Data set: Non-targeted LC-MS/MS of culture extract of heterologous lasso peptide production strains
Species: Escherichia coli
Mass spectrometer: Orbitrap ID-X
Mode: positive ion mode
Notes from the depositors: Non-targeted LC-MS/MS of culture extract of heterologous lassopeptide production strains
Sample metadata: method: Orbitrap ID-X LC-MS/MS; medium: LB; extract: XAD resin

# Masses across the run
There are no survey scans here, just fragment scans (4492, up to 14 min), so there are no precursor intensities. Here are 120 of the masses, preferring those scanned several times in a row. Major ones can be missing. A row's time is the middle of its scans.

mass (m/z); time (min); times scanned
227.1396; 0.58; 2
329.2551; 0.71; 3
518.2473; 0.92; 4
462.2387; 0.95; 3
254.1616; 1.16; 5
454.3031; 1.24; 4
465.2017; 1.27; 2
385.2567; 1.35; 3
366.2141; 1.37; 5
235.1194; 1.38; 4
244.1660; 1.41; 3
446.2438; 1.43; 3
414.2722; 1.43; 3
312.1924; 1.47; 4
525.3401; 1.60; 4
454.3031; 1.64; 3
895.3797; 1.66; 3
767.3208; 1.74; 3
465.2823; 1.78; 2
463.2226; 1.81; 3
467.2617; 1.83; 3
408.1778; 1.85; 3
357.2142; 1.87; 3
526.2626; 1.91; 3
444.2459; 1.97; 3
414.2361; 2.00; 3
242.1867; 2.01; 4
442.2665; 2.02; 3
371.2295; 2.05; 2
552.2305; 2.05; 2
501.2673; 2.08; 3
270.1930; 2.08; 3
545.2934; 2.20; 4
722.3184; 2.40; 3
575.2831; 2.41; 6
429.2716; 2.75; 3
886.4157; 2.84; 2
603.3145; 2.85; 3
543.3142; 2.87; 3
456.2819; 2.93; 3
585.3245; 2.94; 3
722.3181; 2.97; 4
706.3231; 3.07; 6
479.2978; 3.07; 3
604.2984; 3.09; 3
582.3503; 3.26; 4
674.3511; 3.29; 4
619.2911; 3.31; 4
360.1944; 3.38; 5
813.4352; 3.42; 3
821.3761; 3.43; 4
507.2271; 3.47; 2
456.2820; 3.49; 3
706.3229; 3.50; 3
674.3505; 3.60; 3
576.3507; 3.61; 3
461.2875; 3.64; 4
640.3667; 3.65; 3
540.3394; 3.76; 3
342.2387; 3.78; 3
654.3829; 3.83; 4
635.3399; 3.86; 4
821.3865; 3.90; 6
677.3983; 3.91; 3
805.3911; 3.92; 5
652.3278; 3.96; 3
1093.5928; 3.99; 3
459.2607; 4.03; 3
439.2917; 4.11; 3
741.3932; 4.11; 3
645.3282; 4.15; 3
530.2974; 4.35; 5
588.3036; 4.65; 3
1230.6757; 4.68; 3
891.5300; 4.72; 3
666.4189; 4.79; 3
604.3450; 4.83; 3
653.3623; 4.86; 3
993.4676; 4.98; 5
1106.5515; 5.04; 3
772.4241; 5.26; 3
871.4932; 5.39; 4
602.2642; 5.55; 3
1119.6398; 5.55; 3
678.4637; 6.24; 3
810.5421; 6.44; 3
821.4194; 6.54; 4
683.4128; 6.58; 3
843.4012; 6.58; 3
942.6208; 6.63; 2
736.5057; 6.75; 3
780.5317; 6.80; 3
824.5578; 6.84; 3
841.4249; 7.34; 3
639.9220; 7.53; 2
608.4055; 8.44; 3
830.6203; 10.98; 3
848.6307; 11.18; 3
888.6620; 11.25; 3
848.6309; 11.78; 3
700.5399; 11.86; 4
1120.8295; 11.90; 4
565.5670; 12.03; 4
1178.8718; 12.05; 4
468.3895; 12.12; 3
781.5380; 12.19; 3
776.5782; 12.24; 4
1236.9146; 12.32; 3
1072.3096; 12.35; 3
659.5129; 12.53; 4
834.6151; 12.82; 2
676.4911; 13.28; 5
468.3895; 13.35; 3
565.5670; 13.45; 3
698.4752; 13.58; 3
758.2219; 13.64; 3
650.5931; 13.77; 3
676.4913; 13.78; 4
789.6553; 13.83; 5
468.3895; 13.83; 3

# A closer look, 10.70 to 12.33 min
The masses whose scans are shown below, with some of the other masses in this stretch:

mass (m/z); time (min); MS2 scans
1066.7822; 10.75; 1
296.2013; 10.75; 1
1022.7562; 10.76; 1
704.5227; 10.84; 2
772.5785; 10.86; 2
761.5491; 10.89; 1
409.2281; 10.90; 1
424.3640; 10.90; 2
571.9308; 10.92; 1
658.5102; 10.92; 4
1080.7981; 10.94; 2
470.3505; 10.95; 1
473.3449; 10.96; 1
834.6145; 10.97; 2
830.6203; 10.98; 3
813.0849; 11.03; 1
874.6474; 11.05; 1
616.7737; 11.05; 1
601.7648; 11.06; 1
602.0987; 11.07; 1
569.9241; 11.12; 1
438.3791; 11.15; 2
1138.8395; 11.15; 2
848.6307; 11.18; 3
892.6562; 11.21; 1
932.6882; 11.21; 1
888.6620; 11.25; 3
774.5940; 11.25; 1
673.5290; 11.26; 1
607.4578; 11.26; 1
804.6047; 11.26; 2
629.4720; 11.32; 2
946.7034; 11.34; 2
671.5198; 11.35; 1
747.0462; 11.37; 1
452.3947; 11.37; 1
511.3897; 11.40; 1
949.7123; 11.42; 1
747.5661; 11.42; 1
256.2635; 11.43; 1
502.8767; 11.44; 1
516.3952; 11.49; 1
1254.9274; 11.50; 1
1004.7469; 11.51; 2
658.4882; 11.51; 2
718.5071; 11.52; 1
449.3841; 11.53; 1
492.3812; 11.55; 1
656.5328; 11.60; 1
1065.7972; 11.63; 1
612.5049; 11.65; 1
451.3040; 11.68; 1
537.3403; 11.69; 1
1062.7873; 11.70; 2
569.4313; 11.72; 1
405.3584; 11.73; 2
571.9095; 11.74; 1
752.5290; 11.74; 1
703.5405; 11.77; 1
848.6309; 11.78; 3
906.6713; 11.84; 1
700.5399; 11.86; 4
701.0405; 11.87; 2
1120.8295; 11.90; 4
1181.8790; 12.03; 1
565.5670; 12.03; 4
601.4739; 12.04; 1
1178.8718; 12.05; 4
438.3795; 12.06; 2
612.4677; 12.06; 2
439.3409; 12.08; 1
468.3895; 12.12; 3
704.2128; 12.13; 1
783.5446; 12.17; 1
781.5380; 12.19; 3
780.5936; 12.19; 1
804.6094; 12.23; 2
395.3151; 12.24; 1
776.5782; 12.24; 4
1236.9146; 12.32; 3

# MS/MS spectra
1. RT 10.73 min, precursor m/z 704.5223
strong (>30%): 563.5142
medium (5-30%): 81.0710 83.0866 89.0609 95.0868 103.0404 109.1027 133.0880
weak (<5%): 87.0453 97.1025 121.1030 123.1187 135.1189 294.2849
The ion is C38H75NO8P+. Estimated probability 0.91.

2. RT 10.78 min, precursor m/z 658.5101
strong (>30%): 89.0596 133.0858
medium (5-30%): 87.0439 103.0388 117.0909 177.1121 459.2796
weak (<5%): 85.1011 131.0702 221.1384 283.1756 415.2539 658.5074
Peaks explained: 133.0858 C6H13O3+, 89.0596 C4H9O2+. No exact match. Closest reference: Polidocanol, CCCCCCCCCCCCOCCOCCOCCOCCOCCOCCOCCOCCOCCO ([M+NH4]+ 600.4681), shifted by +58.0419 (+C3H6O). That gives C33H68O11 ([M+NH4]+). The scaffold is a hypothesis.

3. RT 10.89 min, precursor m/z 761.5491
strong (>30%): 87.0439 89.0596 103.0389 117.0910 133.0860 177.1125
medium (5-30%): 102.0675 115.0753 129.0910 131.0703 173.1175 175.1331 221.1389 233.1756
Small ions: 133.0860 C6H13O3+, 117.0910 C6H13O2+, 103.0389 C4H7O3+, 89.0596 C4H9O2+, 87.0439 C4H7O2+. No formula scored well. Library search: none.

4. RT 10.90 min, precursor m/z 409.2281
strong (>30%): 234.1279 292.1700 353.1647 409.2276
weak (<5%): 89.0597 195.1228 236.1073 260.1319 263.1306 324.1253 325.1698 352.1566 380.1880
Neutral losses: C4H8 to 353.1647. Assigned ions: 353.1647 C24H21N2O+, 292.1700 C20H22NO+, 234.1279 C17H16N+. C28H29N2O+; most likely C28H28N2O as [M+H]+. No structure assigned. Estimated probability 0.78.

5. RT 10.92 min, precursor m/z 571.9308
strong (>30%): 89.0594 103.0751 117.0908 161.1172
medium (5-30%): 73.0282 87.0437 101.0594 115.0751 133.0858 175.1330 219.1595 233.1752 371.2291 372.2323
Small ions: 161.1172 C8H17O3+, 133.0858 C6H13O3+, 117.0908 C6H13O2+, 103.0751 C5H11O2+, 89.0594 C4H9O2+. No formula scored well. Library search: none.

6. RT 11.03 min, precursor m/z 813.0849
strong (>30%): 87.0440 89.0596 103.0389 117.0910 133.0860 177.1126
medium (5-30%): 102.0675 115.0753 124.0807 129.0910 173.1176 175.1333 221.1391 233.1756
Small ions: 133.0860 C6H13O3+, 117.0910 C6H13O2+, 103.0389 C4H7O3+, 89.0596 C4H9O2+, 87.0440 C4H7O2+. No formula scored well. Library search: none.

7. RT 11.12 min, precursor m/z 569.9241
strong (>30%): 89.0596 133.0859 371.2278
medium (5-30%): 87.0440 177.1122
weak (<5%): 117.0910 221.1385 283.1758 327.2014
Small ions: 133.0859 C6H13O3+, 89.0596 C4H9O2+, 87.0440 C4H7O2+. No formula scored well. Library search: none.

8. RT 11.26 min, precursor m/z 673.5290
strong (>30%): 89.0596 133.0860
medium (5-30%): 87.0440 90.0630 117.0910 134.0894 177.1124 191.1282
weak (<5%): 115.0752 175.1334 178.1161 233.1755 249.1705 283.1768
Best ion formula, uncertain: C34H74NO11+. The selected precursor is its M+1 isotope peak. Estimated probability 0.68.

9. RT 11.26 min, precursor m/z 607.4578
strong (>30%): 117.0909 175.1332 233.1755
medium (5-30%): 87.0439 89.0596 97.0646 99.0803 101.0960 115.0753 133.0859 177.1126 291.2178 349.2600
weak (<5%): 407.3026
Small ions: 133.0859 C6H13O3+, 117.0909 C6H13O2+, 115.0753 C6H11O2+, 89.0596 C4H9O2+, 87.0439 C4H7O2+. No formula scored well. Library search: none.

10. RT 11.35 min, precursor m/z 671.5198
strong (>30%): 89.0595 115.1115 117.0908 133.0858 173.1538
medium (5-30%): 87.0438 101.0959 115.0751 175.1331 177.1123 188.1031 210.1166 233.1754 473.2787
Small ions: 173.1538 C10H21O2+, 133.0858 C6H13O3+, 117.0908 C6H13O2+, 115.1115 C7H15O+, 89.0595 C4H9O2+. No formula scored well. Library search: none.

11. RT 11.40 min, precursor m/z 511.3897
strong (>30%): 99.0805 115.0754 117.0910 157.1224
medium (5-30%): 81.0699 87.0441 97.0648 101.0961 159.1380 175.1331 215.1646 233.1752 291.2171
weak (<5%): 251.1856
Small ions: 157.1224 C9H17O2+, 117.0910 C6H13O2+, 115.0754 C6H11O2+, 99.0805 C6H11O+, 97.0648 C6H9O+. No formula scored well. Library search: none.

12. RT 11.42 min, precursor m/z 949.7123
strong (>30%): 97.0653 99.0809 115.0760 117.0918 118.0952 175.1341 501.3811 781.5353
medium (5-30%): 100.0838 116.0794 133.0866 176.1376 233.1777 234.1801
Small ions: 133.0866 C6H13O3+, 115.0760 C6H11O2+, 99.0809 C6H11O+, 97.0653 C6H9O+. No formula scored well. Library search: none.

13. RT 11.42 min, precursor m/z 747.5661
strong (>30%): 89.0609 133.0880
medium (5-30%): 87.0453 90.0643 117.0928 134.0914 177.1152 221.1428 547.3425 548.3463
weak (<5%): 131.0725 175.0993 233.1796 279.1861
Best ion formula, uncertain: C37H80NO13+. The selected precursor is its M+1 isotope peak.

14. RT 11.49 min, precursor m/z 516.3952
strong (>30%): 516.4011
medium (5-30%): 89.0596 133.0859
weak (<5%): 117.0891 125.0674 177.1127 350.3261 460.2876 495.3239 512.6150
Small ions: 133.0859 C6H13O3+, 89.0596 C4H9O2+. No formula scored well. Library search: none.

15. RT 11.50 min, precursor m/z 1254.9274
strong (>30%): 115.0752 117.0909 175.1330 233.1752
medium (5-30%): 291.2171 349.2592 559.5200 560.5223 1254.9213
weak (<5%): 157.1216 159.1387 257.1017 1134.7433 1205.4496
Fragments: 233.1752 C12H25O4+, 175.1330 C9H19O3+, 117.0909 C6H13O2+, 115.0752 C6H11O2+. [M+NH4]+ of C63H128O22, probably CC(O)COC(C)COC(C)COC(C)COC(C)COC(C)COC(C)COC(C)COC(C)COC(C)COC(C)COC(C)COC(C)COC(C)COC(C)COC(C)COC(C)COC(C)COC(C)COC(C)COC(C)CO. Estimated probability 0.73.
Ranked candidates for C63H128O22 [M+NH4]+:
- 0.73 CC(O)COC(C)COC(C)COC(C)COC(C)COC(C)COC(C)COC(C)COC(C)COC(C)COC(C)COC(C)COC(C)COC(C)COC(C)COC(C)COC(C)COC(C)COC(C)COC(C)COC(C)CO
- 0.27 other

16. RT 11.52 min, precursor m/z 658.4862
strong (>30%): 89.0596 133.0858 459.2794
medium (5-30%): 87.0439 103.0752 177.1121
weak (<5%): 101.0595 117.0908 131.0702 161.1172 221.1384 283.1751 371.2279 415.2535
Small ions: 133.0858 C6H13O3+, 103.0752 C5H11O2+, 89.0596 C4H9O2+, 87.0439 C4H7O2+. No formula scored well. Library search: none.

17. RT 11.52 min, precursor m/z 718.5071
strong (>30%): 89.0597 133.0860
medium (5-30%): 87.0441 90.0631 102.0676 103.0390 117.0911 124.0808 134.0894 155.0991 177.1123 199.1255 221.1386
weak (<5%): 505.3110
Small ions: 133.0860 C6H13O3+, 117.0911 C6H13O2+, 103.0390 C4H7O3+, 89.0597 C4H9O2+, 87.0441 C4H7O2+. No formula scored well. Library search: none.

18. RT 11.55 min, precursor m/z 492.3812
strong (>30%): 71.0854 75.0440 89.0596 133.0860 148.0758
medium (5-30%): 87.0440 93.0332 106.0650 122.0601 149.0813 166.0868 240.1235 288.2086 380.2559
Small ions: 133.0860 C6H13O3+, 106.0650 C7H8N+, 89.0596 C4H9O2+, 75.0440 C3H7O2+, 71.0854 C5H11+. No formula scored well. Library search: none.

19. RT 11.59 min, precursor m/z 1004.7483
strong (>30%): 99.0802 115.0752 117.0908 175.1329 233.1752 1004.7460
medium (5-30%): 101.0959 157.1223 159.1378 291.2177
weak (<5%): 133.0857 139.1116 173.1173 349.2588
Fragment formulas: 117.0908 C6H13O2+, 115.0752 C6H11O2+. C51H106NO17+; most likely C51H102O17 as [M+NH4]+. No structure assigned. Estimated probability 0.75.

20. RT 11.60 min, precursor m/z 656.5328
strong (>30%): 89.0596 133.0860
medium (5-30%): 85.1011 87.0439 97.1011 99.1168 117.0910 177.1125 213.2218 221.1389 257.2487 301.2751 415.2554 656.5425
Assigned product ions: 117.0910 C6H13O2+, 87.0439 C4H7O2+, 85.1011 C6H13+. Tentatively CCCCCCCCCCCCCCCCOCCOCCOCCOCCOCCOCCOCCOCCOCCO or a related isomer (C34H70O10, [M+NH4]+). Estimated probability 0.52. Likely class: Organooxygen compounds.

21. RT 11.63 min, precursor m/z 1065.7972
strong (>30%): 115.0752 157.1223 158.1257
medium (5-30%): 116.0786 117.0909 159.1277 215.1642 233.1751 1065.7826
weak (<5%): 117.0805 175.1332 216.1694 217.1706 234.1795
Small ions: 157.1223 C9H17O2+, 117.0909 C6H13O2+, 115.0752 C6H11O2+. No formula scored well. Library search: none.

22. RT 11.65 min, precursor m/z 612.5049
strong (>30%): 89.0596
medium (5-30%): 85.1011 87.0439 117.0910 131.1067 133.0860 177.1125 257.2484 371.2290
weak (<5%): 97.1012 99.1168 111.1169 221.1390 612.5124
Fragments: 257.2484 C16H33O2+, 131.1067 C7H15O2+, 85.1011 C6H13+. Tentatively CCCCCCCCCCCCCCCCOCCOCCOCCOCCOCCOCCOCCOCCO or a related isomer (C32H66O9, [M+NH4]+). Estimated probability 0.52.

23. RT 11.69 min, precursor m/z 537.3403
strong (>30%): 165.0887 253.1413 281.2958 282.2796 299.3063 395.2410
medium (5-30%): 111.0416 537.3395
No formula scored well. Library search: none.

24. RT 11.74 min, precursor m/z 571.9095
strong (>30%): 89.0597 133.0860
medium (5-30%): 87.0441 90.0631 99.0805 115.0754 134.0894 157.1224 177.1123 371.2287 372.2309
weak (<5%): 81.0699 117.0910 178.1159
Small ions: 157.1224 C9H17O2+, 133.0860 C6H13O3+, 115.0754 C6H11O2+, 89.0597 C4H9O2+, 87.0441 C4H7O2+. No formula scored well. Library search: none.

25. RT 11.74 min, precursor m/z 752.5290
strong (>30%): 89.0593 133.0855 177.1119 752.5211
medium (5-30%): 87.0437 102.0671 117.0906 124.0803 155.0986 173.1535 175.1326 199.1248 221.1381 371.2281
Small ions: 173.1535 C10H21O2+, 89.0593 C4H9O2+, 87.0437 C4H7O2+. No formula scored well. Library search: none.

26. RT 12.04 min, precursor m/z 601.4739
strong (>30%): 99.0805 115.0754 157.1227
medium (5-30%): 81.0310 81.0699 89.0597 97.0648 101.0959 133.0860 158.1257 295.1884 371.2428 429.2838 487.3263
Small ions: 157.1227 C9H17O2+, 115.0754 C6H11O2+, 99.0805 C6H11O+, 89.0597 C4H9O2+, 81.0699 C6H9+. No formula scored well. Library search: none.

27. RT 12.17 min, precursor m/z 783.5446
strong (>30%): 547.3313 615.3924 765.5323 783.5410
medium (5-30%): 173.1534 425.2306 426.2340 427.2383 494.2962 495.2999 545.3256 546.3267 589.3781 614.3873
Neutral losses: H2O to 765.5323. Small ions: 173.1534 C10H21O2+. No formula scored well. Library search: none.

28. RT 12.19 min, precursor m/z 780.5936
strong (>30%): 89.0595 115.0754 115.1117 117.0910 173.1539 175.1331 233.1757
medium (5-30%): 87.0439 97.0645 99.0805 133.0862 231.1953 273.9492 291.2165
Small ions: 173.1539 C10H21O2+, 117.0910 C6H13O2+, 115.1117 C7H15O+, 115.0754 C6H11O2+, 89.0595 C4H9O2+. No formula scored well. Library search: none.

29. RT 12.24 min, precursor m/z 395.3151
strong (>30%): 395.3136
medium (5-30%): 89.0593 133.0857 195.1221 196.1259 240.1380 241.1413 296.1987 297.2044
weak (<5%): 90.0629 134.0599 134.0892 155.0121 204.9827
C22H44NaO4+; most likely C22H44O4 as [M+Na]+. No structure assigned. A better scan would help confirm this. Estimated probability 0.71.

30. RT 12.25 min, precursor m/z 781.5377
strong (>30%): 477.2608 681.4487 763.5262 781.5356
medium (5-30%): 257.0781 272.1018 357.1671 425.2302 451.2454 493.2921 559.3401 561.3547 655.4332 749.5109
Neutral losses: H2O to 763.5262, CH4O to 749.5109. No formula scored well. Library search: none.

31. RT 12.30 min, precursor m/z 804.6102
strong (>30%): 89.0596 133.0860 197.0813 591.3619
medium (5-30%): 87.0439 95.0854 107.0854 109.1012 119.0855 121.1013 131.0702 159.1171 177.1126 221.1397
Small ions: 133.0860 C6H13O3+, 109.1012 C8H13+, 95.0854 C7H11+, 89.0596 C4H9O2+, 87.0439 C4H7O2+. No formula scored well. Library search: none.

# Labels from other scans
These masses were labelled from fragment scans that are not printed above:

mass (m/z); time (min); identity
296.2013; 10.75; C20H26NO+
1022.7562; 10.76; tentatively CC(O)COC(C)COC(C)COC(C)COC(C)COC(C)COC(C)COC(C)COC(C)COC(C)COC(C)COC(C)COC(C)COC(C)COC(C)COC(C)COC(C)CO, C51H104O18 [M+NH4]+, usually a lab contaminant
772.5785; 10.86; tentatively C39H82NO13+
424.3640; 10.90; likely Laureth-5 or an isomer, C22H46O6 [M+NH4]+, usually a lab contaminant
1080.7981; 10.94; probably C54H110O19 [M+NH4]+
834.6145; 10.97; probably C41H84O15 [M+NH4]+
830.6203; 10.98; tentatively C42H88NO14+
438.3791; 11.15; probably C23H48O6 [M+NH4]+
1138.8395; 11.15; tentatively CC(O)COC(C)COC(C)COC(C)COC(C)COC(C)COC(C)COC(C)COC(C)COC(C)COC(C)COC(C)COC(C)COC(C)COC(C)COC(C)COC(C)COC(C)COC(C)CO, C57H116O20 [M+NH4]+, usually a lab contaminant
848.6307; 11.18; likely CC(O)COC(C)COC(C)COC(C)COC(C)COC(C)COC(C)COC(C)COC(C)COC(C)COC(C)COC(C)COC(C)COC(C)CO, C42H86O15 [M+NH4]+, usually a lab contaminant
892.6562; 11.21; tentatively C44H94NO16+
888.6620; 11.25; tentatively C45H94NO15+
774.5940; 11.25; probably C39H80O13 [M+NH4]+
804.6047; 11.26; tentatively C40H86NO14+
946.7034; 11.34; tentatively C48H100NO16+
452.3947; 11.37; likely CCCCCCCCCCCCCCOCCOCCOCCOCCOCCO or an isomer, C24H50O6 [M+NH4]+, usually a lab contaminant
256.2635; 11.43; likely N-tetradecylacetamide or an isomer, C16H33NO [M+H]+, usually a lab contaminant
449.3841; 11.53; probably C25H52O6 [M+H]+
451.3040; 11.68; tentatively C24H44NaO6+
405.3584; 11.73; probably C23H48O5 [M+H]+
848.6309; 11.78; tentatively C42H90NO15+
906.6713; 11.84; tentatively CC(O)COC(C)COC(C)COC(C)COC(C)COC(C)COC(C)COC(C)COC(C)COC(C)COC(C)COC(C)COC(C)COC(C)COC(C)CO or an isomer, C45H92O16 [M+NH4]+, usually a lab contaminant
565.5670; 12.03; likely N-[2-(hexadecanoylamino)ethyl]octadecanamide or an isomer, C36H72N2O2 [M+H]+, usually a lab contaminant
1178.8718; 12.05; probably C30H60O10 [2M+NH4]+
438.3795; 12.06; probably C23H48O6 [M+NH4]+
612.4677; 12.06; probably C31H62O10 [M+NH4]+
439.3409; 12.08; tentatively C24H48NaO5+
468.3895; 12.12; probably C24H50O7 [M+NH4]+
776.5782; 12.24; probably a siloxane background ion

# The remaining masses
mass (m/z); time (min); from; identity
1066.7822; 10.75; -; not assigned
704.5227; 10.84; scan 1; C38H75NO8P+
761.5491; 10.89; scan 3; not assigned
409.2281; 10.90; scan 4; probably C28H28N2O [M+H]+
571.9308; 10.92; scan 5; not assigned
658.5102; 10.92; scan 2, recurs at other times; probably C33H68O11 [M+NH4]+ (perhaps background, or a peak's tail)
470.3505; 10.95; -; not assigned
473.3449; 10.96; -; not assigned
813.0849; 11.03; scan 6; not assigned
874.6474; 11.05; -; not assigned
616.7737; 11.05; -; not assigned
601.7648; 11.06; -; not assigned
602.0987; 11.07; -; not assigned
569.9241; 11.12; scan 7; not assigned
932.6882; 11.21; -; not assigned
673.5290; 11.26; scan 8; perhaps an isotope peak of C34H74NO11+
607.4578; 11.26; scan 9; not assigned
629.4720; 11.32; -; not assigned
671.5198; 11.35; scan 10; not assigned
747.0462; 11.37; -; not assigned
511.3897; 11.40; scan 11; not assigned
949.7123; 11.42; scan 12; not assigned
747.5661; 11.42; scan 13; perhaps an isotope peak of C37H80NO13+
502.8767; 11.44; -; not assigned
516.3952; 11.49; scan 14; not assigned
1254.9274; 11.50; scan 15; likely CC(O)COC(C)COC(C)COC(C)COC(C)COC(C)COC(C)COC(C)COC(C)COC(C)COC(C)COC(C)COC(C)COC(C)COC(C)COC(C)COC(C)COC(C)COC(C)COC(C)COC(C)CO, C63H128O22 [M+NH4]+, usually a lab contaminant
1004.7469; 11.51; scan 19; probably C51H102O17 [M+NH4]+
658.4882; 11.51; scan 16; not assigned
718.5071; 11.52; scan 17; not assigned
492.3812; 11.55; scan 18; not assigned
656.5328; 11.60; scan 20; tentatively CCCCCCCCCCCCCCCCOCCOCCOCCOCCOCCOCCOCCOCCOCCO or an isomer, C34H70O10 [M+NH4]+, usually a lab contaminant
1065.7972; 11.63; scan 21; not assigned
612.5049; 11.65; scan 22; tentatively CCCCCCCCCCCCCCCCOCCOCCOCCOCCOCCOCCOCCOCCO or an isomer, C32H66O9 [M+NH4]+, usually a lab contaminant
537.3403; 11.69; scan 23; not assigned
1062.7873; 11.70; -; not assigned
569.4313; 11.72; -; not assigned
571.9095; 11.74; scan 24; not assigned
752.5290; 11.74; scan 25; not assigned
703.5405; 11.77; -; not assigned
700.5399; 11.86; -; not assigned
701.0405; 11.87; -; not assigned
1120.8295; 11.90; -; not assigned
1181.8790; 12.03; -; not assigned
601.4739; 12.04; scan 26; not assigned
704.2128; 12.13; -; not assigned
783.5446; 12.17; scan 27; not assigned
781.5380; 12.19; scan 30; not assigned
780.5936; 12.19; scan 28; not assigned
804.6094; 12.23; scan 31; not assigned
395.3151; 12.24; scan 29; probably C22H44O4 [M+Na]+
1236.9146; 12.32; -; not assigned